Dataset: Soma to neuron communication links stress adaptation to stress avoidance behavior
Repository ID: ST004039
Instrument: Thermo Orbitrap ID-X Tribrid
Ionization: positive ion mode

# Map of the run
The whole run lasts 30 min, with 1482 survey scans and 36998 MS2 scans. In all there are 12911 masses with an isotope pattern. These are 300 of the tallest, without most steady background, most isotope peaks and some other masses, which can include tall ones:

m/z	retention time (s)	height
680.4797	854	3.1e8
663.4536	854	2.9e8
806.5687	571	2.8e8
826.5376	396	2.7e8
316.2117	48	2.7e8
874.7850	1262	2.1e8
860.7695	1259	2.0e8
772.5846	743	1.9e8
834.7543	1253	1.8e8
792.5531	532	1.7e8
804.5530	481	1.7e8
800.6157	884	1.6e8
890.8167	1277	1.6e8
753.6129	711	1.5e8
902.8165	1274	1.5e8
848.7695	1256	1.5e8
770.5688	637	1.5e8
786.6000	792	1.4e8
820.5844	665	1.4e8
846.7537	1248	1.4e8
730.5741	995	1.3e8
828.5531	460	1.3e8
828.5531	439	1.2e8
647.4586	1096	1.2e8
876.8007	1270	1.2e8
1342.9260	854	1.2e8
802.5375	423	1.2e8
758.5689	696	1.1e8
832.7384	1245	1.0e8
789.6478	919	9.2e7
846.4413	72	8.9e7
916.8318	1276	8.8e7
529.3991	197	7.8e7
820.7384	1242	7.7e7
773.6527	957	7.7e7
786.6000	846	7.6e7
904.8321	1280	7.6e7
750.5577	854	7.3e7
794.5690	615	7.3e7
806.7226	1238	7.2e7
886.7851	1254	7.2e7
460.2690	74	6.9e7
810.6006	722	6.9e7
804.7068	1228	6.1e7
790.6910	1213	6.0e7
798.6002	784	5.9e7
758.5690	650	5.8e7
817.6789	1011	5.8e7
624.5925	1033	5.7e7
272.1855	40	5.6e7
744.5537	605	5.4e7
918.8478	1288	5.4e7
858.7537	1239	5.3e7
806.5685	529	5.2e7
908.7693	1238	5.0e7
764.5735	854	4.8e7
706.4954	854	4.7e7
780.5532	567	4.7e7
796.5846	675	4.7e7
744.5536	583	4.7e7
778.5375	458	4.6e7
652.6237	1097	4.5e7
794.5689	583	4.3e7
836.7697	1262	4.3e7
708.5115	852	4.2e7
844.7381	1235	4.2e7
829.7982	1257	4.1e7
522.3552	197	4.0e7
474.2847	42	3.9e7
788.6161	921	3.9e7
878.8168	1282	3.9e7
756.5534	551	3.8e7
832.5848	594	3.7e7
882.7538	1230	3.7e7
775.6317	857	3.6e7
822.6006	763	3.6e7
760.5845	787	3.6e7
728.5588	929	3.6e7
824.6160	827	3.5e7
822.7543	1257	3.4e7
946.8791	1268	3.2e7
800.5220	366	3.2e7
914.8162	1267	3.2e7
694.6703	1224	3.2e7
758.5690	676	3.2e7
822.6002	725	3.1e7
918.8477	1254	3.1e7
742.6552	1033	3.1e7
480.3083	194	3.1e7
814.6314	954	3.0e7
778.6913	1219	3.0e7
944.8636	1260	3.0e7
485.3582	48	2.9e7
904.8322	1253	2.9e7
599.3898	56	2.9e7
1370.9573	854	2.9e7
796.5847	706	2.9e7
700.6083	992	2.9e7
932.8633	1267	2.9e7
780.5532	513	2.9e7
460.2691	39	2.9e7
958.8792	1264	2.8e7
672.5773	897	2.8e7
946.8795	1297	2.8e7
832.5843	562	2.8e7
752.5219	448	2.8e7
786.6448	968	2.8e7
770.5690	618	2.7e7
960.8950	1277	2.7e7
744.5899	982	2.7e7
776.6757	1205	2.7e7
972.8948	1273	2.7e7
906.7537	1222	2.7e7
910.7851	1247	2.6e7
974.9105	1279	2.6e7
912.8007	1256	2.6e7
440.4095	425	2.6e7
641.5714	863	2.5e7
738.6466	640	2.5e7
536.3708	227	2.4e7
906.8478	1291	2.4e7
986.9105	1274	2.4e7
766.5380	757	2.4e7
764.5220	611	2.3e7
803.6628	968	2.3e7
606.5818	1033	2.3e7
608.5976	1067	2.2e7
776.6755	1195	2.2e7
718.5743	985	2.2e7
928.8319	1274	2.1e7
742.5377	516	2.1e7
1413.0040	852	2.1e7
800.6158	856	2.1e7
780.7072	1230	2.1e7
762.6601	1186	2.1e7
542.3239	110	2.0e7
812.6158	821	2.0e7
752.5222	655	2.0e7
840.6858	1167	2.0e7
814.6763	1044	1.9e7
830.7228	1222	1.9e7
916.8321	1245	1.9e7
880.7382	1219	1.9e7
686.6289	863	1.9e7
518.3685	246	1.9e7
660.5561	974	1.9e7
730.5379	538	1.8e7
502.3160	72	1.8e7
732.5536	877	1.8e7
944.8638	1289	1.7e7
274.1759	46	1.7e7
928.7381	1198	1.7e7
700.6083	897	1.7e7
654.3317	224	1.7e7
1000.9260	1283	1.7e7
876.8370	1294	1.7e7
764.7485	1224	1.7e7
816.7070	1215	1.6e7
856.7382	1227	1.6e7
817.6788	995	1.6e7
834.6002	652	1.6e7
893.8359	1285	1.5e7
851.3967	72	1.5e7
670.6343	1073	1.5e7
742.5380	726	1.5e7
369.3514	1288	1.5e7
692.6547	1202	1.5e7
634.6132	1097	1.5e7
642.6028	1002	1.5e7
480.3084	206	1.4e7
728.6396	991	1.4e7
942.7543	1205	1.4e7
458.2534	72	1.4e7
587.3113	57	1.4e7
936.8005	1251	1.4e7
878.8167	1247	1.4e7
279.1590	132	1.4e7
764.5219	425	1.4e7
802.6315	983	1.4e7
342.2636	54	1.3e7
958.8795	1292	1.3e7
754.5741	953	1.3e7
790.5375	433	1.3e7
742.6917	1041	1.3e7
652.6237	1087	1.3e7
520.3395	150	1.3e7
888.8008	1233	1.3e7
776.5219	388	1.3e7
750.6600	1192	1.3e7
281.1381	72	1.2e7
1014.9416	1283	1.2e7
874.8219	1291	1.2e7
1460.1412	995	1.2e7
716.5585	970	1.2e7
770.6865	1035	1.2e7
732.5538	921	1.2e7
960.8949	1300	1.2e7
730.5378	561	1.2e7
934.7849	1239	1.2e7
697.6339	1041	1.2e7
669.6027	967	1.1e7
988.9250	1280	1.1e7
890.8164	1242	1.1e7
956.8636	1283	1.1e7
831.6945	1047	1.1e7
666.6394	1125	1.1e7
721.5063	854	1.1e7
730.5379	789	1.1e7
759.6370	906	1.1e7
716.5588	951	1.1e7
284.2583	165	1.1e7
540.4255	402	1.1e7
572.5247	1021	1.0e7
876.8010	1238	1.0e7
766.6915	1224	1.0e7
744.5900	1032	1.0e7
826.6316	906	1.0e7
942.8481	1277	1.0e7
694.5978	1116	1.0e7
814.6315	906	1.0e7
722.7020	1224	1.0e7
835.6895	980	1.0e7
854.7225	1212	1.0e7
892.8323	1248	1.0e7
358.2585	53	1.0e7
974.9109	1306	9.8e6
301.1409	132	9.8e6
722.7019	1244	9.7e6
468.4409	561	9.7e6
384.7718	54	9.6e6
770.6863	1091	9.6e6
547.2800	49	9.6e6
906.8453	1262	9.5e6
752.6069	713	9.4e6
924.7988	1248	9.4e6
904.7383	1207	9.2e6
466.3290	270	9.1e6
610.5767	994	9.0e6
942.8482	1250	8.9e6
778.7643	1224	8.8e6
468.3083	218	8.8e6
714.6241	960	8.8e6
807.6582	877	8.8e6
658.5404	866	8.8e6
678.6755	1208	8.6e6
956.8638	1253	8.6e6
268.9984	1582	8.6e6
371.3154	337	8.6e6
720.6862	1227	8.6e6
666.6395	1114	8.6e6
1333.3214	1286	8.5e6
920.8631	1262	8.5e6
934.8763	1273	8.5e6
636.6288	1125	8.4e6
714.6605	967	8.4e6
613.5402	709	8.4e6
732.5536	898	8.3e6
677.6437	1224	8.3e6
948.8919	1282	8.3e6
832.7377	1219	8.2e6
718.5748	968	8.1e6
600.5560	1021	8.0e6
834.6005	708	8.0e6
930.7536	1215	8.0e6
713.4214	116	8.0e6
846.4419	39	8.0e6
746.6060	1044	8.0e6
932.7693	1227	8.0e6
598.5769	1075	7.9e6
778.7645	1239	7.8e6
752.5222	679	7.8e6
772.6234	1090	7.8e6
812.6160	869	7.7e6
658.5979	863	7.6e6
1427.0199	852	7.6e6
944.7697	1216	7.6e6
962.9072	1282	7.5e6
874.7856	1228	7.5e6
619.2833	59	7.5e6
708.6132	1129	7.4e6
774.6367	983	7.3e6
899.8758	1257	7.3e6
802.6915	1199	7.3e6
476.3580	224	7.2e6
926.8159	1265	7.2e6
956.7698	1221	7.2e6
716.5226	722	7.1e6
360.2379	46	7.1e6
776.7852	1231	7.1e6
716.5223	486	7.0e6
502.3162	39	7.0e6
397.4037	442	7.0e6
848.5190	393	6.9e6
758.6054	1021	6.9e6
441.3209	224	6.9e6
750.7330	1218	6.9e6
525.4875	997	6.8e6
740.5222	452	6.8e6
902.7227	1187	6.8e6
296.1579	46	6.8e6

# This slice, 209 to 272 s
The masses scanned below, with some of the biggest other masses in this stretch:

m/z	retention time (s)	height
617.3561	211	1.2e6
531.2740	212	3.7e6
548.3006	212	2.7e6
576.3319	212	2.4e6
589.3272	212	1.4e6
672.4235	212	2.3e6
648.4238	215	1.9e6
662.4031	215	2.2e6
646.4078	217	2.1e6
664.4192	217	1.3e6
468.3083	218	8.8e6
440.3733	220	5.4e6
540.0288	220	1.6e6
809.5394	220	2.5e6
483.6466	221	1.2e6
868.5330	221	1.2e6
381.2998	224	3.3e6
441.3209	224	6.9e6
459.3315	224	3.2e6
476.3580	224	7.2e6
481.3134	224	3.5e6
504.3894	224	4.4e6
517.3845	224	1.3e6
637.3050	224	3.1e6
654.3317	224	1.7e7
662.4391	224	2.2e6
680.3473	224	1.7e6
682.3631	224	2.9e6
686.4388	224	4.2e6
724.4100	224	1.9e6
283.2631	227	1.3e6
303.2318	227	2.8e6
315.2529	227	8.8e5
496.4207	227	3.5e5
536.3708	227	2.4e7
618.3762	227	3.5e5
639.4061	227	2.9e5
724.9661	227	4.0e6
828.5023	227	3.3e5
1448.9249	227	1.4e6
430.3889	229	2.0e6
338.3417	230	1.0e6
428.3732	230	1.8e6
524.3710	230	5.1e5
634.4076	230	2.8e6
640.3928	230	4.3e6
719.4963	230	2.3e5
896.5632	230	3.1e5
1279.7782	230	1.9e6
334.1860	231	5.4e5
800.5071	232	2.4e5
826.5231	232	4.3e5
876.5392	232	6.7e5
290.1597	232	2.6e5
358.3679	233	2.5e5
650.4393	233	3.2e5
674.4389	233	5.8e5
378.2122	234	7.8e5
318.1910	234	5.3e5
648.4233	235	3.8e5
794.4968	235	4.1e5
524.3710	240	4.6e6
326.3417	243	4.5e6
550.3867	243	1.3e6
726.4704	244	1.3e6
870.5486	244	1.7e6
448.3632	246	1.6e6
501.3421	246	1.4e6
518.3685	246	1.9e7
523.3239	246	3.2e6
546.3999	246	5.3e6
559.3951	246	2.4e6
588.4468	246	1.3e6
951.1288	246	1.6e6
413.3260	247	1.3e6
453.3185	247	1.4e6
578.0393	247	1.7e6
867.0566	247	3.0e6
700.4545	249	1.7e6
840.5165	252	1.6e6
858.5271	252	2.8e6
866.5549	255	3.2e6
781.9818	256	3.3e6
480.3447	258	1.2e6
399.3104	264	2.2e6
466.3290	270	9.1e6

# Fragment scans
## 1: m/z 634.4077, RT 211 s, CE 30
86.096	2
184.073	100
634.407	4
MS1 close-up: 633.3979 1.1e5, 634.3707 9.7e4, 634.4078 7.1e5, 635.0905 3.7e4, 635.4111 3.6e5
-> Tentatively the lipid PC 24:2;O (C32H60NO9P, [M+H]+). Estimated probability 0.85.
Peak assignments: m/z 634.407 C32H61NO9P+ (precursor); m/z 184.073 C5H15NO4P+

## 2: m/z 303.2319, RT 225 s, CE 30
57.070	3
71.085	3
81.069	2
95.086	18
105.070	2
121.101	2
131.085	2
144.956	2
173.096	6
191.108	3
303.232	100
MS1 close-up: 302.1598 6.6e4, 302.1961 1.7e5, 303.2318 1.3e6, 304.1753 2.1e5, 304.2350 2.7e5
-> Ion formula C20H31O2+; adduct and structure open. Estimated probability 0.98.
Peak assignments: m/z 303.232 C20H31O2+ (precursor); m/z 173.096 C12H13O+ (loss of C8H18O); m/z 131.085 C10H11+ (loss of C10H20O2); m/z 121.101 C9H13+ (loss of C11H18O2); m/z 105.070 C8H9+ (loss of C12H22O2); m/z 95.086 C7H11+; m/z 81.069 C6H9+; m/z 71.085 C5H11+; m/z 57.070 C4H9+

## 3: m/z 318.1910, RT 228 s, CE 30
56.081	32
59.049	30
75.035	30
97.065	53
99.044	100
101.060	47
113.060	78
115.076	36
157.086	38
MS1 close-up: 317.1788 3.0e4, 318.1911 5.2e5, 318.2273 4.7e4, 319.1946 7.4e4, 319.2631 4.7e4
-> Ion C15H28NO6+, likely [M+NH4]+ of C15H24O6; structure open. Estimated probability 0.88.
Peak assignments: m/z 157.086 C8H13O3+ (loss of C7H15NO3); m/z 115.076 C6H11O2+; m/z 113.060 C6H9O2+; m/z 101.060 C5H9O2+; m/z 99.044 C5H7O2+; m/z 97.065 C6H9O+; m/z 59.049 C3H7O+

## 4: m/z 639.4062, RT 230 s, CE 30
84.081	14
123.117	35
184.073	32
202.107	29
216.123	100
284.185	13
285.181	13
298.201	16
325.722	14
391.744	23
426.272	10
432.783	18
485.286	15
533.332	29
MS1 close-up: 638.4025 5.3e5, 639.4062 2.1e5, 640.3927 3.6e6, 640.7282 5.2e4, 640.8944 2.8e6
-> By mass alone: 123.117 C9H15+, 84.081 C5H10N+.

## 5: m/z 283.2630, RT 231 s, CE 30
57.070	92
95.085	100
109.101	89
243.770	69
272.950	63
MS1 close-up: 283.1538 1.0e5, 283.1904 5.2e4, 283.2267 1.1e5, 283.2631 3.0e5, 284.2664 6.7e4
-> Ion formula C18H35O2+; adduct and structure open. Estimated probability 1.00.
Peak assignments: m/z 109.101 C8H13+ (loss of C10H22O2); m/z 95.085 C7H11+ (loss of C11H24O2); m/z 57.070 C4H9+

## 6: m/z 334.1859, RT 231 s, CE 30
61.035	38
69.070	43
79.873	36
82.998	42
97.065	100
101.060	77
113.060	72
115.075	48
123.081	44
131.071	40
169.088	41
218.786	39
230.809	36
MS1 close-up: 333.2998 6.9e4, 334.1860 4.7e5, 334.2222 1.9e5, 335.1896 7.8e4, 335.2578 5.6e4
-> Ion formula C15H28NO7+; adduct and structure open. Estimated probability 0.97.
Peak assignments: m/z 169.088 C12H11N+•; m/z 131.071 C6H11O3+; m/z 123.081 C8H11O+; m/z 115.075 C6H11O2+; m/z 113.060 C6H9O2+; m/z 101.060 C5H9O2+; m/z 97.065 C6H9O+; m/z 69.070 C5H9+

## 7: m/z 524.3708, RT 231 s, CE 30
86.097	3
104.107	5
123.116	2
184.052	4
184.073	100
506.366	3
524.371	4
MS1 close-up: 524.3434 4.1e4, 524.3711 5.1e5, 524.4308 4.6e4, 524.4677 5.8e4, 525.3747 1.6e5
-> Lipid: LPC 18:0 (C26H54NO7P, [M+H]+).
Peak assignments: m/z 524.371 C26H55NO7P+ (precursor); m/z 184.073 C5H15NO4P+; m/z 104.107 C5H14NO+

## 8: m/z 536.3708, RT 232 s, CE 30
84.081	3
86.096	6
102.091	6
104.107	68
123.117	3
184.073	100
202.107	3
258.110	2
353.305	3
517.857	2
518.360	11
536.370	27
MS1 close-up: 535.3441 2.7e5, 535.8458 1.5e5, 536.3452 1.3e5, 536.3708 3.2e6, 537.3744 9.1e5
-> [M+H]+ of LPC 19:1, C27H54NO7P (rule-based lipid annotation).
Peak assignments: m/z 536.370 C27H55NO7P+ (precursor); m/z 518.360 C27H53NO6P+ (loss of H2O); m/z 184.073 C5H15NO4P+; m/z 104.107 C5H14NO+; m/z 102.091 C5H12NO+; m/z 86.096 C5H12N+

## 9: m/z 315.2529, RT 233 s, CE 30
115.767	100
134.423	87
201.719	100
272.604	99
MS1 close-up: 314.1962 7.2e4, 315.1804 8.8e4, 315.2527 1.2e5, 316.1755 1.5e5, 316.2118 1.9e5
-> Best ion formula, uncertain: C18H35O4+. This scan alone may not settle the call. Much of the strong signal is not assigned to this ion. The spectrum may be mixed.

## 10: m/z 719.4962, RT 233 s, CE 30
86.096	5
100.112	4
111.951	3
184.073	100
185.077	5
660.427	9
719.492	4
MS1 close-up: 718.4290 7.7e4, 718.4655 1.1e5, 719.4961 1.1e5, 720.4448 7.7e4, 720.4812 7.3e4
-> Ranked ion formulas (unconfirmed): C37H72N2O9P+ 0.23.

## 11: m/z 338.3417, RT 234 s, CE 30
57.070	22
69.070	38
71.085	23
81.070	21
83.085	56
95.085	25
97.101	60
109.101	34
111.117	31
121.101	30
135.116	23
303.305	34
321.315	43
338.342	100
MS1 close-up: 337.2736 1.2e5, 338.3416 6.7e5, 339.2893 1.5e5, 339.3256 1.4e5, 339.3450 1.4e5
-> Ion formula C22H44NO+; adduct and structure open. Estimated probability 1.00.
Peak assignments: m/z 338.342 C22H44NO+ (precursor); m/z 321.315 C22H41O+ (loss of NH3); m/z 303.305 C22H39+ (loss of H2O + NH3); m/z 135.116 C10H15+; m/z 121.101 C9H13+; m/z 111.117 C8H15+; m/z 109.101 C8H13+; m/z 97.101 C7H13+; m/z 95.085 C7H11+; m/z 83.085 C6H11+; m/z 81.070 C6H9+; m/z 71.085 C5H11+; m/z 69.070 C5H9+; m/z 57.070 C4H9+

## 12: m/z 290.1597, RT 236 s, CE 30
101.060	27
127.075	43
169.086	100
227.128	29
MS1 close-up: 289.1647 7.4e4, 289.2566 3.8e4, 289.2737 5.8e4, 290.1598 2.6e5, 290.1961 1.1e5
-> Ion formula C13H24NO6+; adduct and structure open. Estimated probability 0.95.
Peak assignments: m/z 169.086 C9H13O3+ (loss of C4H11NO3); m/z 127.075 C7H11O2+ (loss of C6H13NO4); m/z 101.060 C5H9O2+ (loss of C8H15NO4)

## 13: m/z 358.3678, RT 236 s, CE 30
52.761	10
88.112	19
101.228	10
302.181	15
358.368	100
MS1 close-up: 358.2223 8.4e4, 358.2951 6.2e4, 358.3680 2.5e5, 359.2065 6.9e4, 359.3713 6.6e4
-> Ion formula C22H48NO2+; adduct and structure open. This scan alone may not settle the call. The spectrum may be mixed.

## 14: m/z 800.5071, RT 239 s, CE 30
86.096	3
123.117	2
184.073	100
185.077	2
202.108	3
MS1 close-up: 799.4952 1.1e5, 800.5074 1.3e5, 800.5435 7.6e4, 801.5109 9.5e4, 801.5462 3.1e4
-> Ion formula C42H75NO11P+; adduct and structure open. Estimated probability 0.94.
Peak assignments: m/z 184.073 C5H15NO4P+

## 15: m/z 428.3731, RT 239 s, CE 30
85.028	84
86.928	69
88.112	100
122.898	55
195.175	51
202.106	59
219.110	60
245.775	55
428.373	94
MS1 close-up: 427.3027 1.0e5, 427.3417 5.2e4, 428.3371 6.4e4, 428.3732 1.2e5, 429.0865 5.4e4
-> Best ion formula, uncertain: C25H50NO4+. The spectrum may be mixed.

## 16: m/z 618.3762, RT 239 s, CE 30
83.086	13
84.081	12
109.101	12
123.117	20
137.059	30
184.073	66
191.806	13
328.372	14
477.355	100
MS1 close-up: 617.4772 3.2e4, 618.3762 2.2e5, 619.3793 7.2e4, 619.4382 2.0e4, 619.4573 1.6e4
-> Best ion formula, uncertain: C31H57NO9P+. Estimated probability 0.81. Likely class: Glycerophospholipids.
Peak assignments: m/z 477.355 C29H49O5+ (loss of C2H8NO4P); m/z 184.073 C5H15NO4P+; m/z 137.059 C8H9O2+; m/z 123.117 C9H15+; m/z 109.101 C8H13+; m/z 84.081 C5H10N+; m/z 83.086 C6H11+

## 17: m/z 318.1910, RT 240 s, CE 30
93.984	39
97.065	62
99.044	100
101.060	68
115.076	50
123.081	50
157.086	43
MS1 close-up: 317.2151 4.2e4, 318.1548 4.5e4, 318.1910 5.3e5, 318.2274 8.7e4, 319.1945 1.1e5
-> Best ion formula, uncertain: C15H28NO6+. Estimated probability 0.87.
Peak assignments: m/z 157.086 C8H13O3+ (loss of C7H15NO3); m/z 123.081 C8H11O+ (loss of C7H17NO5); m/z 115.076 C6H11O2+; m/z 101.060 C5H9O2+; m/z 99.044 C5H7O2+; m/z 97.065 C6H9O+

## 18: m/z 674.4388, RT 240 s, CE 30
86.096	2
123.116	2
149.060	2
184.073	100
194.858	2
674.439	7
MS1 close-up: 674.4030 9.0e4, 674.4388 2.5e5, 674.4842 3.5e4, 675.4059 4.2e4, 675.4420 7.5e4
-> Tentatively the lipid PS 29:1 (C35H66NO10P, [M+H-H2O]+). Estimated probability 0.65.
Peak assignments: m/z 674.439 C35H65NO9P+ (precursor); m/z 184.073 C5H15NO4P+

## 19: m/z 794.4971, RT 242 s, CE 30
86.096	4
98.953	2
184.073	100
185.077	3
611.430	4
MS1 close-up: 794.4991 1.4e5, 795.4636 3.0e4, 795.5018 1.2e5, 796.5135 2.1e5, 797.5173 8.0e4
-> Probably PS 37:6, C43H72NO10P, as [M+H]+. Estimated probability 0.70.
Peak assignments: m/z 184.073 C5H15NO4P+; m/z 86.096 C5H12N+

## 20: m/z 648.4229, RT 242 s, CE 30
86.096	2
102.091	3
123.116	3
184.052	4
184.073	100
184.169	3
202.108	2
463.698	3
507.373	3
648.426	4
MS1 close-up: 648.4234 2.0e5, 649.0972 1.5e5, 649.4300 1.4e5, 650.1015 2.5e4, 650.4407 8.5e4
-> Best ion formula, uncertain: C33H63NO9P+. This scan alone may not settle the call. Estimated probability 0.70.
Peak assignments: m/z 648.426 C33H63NO9P+ (precursor); m/z 184.073 C5H15NO4P+

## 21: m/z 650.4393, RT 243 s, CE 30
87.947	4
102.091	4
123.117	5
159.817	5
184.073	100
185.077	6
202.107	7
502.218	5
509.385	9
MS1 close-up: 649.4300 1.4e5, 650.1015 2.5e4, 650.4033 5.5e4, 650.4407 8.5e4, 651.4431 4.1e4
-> Probably PC 25:1;O, C33H64NO9P, as [M+H]+. Estimated probability 0.75. The spectrum may be mixed.
Peak assignments: m/z 202.107 C9H16NO4+; m/z 184.073 C5H15NO4P+; m/z 123.117 C9H15+

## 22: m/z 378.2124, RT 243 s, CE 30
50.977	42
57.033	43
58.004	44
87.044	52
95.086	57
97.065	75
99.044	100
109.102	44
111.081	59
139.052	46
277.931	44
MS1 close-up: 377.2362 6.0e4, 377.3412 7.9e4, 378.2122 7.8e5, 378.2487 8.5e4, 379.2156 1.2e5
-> Ion C17H32NO8+, likely [M+NH4]+ of C17H28O8; structure open. This scan alone may not settle the call. Estimated probability 0.86.
Peak assignments: m/z 111.081 C7H11O+; m/z 109.102 C8H13+; m/z 99.044 C5H7O2+; m/z 97.065 C6H9O+; m/z 95.086 C7H11+; m/z 87.044 C4H7O2+; m/z 57.033 C3H5O+
Candidates for C17H28O8 [M+NH4]+, with the chance of each: C(OCC(COCC1CO1)(COCC1CO1)COCC1CO1)C1CO1 34%; CCC(=O)OCC(COC(=O)CC)(COC(=O)CC)COC(=O)CC 5%; not listed 61%

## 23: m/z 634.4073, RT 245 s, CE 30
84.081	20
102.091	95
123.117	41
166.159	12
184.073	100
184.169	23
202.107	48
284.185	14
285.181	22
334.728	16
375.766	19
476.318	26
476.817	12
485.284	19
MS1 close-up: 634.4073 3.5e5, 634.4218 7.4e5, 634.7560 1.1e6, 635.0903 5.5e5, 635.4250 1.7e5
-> Ion C32H61NO9P+, likely [M+H]+ of C32H60NO9P; structure open. Estimated probability 0.72. Likely class: Glycerophospholipids. This scan alone may not settle the call. The spectrum may be mixed.
Peak assignments: m/z 285.181 C12H30O5P+; m/z 284.185 C15H26NO4+; m/z 202.107 C9H16NO4+; m/z 184.169 C11H22NO+; m/z 184.073 C5H15NO4P+; m/z 166.159 C11H20N+; m/z 123.117 C9H15+; m/z 102.091 C5H12NO+; m/z 84.081 C5H10N+

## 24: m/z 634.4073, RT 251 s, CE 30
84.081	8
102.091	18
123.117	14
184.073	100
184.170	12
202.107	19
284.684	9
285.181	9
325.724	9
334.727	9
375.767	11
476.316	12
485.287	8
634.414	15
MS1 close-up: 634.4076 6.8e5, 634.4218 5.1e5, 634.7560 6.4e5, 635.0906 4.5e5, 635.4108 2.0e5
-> By mass alone: 123.117 C9H15+, 102.091 C5H12NO+, 84.081 C5H10N+. The spectrum may be mixed.

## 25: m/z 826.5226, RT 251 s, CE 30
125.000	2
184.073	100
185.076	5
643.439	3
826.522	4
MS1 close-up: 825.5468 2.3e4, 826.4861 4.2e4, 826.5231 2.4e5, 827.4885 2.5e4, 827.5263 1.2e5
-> Best ion formula, uncertain: C44H77NO11P+. Estimated probability 0.57.
Peak assignments: m/z 826.522 C44H77NO11P+ (precursor); m/z 184.073 C5H15NO4P+

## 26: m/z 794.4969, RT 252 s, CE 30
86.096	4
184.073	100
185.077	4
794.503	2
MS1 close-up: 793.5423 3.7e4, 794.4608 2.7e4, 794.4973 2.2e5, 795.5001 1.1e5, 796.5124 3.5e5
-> Probably PS 37:6, C43H72NO10P, as [M+H]+. Estimated probability 0.70.
Peak assignments: m/z 794.503 C43H73NO10P+ (precursor); m/z 184.073 C5H15NO4P+; m/z 86.096 C5H12N+

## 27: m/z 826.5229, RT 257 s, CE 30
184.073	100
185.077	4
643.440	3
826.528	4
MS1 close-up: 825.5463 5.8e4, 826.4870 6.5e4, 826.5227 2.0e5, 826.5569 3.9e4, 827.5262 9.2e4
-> Best ion formula, uncertain: C44H77NO11P+. Estimated probability 0.57.
Peak assignments: m/z 826.528 C44H77NO11P+ (precursor); m/z 184.073 C5H15NO4P+

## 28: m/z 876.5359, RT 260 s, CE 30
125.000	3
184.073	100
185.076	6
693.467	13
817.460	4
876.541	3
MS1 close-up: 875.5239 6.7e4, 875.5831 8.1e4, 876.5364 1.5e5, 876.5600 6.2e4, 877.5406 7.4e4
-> Best ion formula, uncertain: C46H80NNaO11P+. This ion alone may not settle the call. Estimated probability 0.70.

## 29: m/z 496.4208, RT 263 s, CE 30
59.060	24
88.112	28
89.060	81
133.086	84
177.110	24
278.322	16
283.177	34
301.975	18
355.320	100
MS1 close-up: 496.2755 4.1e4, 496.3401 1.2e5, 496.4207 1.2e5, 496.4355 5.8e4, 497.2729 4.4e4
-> Best ion formula, uncertain: C26H58NO7+. This scan alone may not settle the call. The spectrum may be mixed.

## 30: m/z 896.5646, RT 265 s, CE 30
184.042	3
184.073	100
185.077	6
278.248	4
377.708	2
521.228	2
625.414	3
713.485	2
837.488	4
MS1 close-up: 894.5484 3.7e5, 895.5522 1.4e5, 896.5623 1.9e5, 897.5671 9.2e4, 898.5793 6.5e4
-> Ion C48H83NO12P+, likely [M+H]+ of C48H82NO12P; structure open. Estimated probability 0.75.
Peak assignments: m/z 184.073 C5H15NO4P+
Candidates for C48H82NO12P [M+H]+, with the chance of each: CCC=CCC=CCC=CCC=CCCCCCCC(=O)OCC(COP(=O)([O-])OCC[N+](C)(C)C)OC(=O)CCCC=CCC1C(O)CC(O)OC1C=CC(O)CCCCC 10%; CCC=CCC=CCC=CCC=CCCCCCCC(=O)OC(COC(=O)CCCC=CCC1C(O)CC(O)OC1C=CC(O)CCCCC)COP(=O)([O-])OCC[N+](C)(C)C 4%; not listed 86%

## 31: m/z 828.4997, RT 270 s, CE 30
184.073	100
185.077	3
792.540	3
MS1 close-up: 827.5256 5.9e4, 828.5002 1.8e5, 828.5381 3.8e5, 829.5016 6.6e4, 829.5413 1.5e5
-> Best ion formula, uncertain: C41H76NNaO12P+. This ion alone may not settle the call. Estimated probability 0.84. The spectrum may be mixed.

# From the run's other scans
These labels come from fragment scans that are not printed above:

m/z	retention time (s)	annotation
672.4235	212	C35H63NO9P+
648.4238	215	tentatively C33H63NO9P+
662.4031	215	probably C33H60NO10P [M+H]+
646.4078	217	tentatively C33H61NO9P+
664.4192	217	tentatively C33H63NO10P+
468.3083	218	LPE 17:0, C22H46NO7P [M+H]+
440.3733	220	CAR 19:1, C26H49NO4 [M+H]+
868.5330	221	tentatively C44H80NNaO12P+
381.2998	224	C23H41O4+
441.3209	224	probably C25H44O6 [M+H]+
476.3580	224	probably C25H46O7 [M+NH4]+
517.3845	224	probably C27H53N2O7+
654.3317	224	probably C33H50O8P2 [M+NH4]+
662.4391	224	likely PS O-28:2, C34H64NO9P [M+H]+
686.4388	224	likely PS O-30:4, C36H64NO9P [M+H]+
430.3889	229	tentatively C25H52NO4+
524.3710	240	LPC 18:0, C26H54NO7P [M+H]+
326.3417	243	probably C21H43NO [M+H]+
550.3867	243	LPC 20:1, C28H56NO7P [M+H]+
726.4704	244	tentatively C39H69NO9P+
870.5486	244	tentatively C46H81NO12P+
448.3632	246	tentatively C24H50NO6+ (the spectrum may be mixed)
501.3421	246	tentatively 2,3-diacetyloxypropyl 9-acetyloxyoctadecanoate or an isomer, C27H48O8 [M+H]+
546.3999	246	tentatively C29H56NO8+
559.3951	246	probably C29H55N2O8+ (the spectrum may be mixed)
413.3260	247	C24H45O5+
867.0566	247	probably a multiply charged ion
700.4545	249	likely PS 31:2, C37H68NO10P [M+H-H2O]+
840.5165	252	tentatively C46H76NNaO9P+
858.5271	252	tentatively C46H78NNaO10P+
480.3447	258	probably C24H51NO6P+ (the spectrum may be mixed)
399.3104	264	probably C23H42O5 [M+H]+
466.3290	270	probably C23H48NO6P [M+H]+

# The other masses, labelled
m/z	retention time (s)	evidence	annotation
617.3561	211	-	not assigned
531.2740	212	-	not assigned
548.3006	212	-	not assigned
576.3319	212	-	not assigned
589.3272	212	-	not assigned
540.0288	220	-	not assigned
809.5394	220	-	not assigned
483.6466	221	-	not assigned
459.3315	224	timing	probably [M+H]+ of the molecule that gives 476.3580 (C25H46O7)
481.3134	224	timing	probably [M+Na]+ of the molecule that gives 476.3580 (C25H46O7)
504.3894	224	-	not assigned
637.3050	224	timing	probably [M+H]+ of the molecule that gives 654.3317 (C33H50O8P2)
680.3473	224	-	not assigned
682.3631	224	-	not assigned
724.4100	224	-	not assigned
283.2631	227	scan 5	C18H35O2+
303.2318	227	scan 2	C20H31O2+
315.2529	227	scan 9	tentatively C18H35O4+ (the spectrum may be mixed)
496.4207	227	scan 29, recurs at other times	tentatively C26H58NO7+ (the spectrum may be mixed) (perhaps background, or a peak's tail)
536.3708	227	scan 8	LPC 19:1, C27H54NO7P [M+H]+
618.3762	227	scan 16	tentatively C31H57NO9P+
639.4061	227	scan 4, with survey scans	probably an isotope peak of 638.4026
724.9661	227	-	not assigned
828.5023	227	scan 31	tentatively C41H76NNaO12P+ (the spectrum may be mixed)
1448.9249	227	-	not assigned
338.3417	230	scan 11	C22H44NO+
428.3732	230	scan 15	tentatively C25H50NO4+ (the spectrum may be mixed)
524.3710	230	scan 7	LPC 18:0, C26H54NO7P [M+H]+
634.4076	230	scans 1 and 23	tentatively PC 24:2;O, C32H60NO9P [M+H]+
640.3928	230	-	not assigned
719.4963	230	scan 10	not assigned
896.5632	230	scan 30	probably C48H82NO12P [M+H]+
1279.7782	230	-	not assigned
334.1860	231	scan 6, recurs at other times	C15H28NO7+ (perhaps background, or a peak's tail)
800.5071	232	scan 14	C42H75NO11P+
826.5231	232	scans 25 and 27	tentatively C44H77NO11P+
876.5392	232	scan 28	tentatively C46H80NNaO11P+
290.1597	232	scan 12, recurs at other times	C13H24NO6+ (perhaps background, or a peak's tail)
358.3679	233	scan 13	probably C22H48NO2+ (the spectrum may be mixed)
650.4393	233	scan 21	likely PC 25:1;O, C33H64NO9P [M+H]+ (the spectrum may be mixed)
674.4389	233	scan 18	tentatively PS 29:1, C35H66NO10P [M+H-H2O]+
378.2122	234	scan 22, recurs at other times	probably C17H28O8 [M+NH4]+ (perhaps background, or a peak's tail)
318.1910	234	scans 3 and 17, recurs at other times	probably C15H24O6 [M+NH4]+ (perhaps background, or a peak's tail)
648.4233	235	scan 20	tentatively C33H63NO9P+
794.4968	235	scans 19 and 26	likely PS 37:6, C43H72NO10P [M+H]+
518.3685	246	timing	probably [M+NH4]+ of the molecule that gives 501.3421 (C27H48O8)
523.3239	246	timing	probably [M+Na]+ of the molecule that gives 501.3421 (C27H48O8)
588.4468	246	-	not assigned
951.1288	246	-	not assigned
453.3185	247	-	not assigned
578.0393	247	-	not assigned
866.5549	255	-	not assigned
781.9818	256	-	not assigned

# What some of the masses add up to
- At 224 s, 2 masses probably come from one molecule, C33H50O8P2: 654.3317 [M+NH4]+ and 637.3050 [M+H]+.
- At 224 s, 3 masses probably come from one molecule, C25H46O7: 476.3580 [M+NH4]+, 459.3315 [M+H]+ and 481.3134 [M+Na]+.
- At 246 s, 3 masses probably come from one molecule, tentatively 2,3-diacetyloxypropyl 9-acetyloxyoctadecanoate or an isomer (C27H48O8): 501.3421 [M+H]+, 523.3239 [M+Na]+ and 518.3685 [M+NH4]+.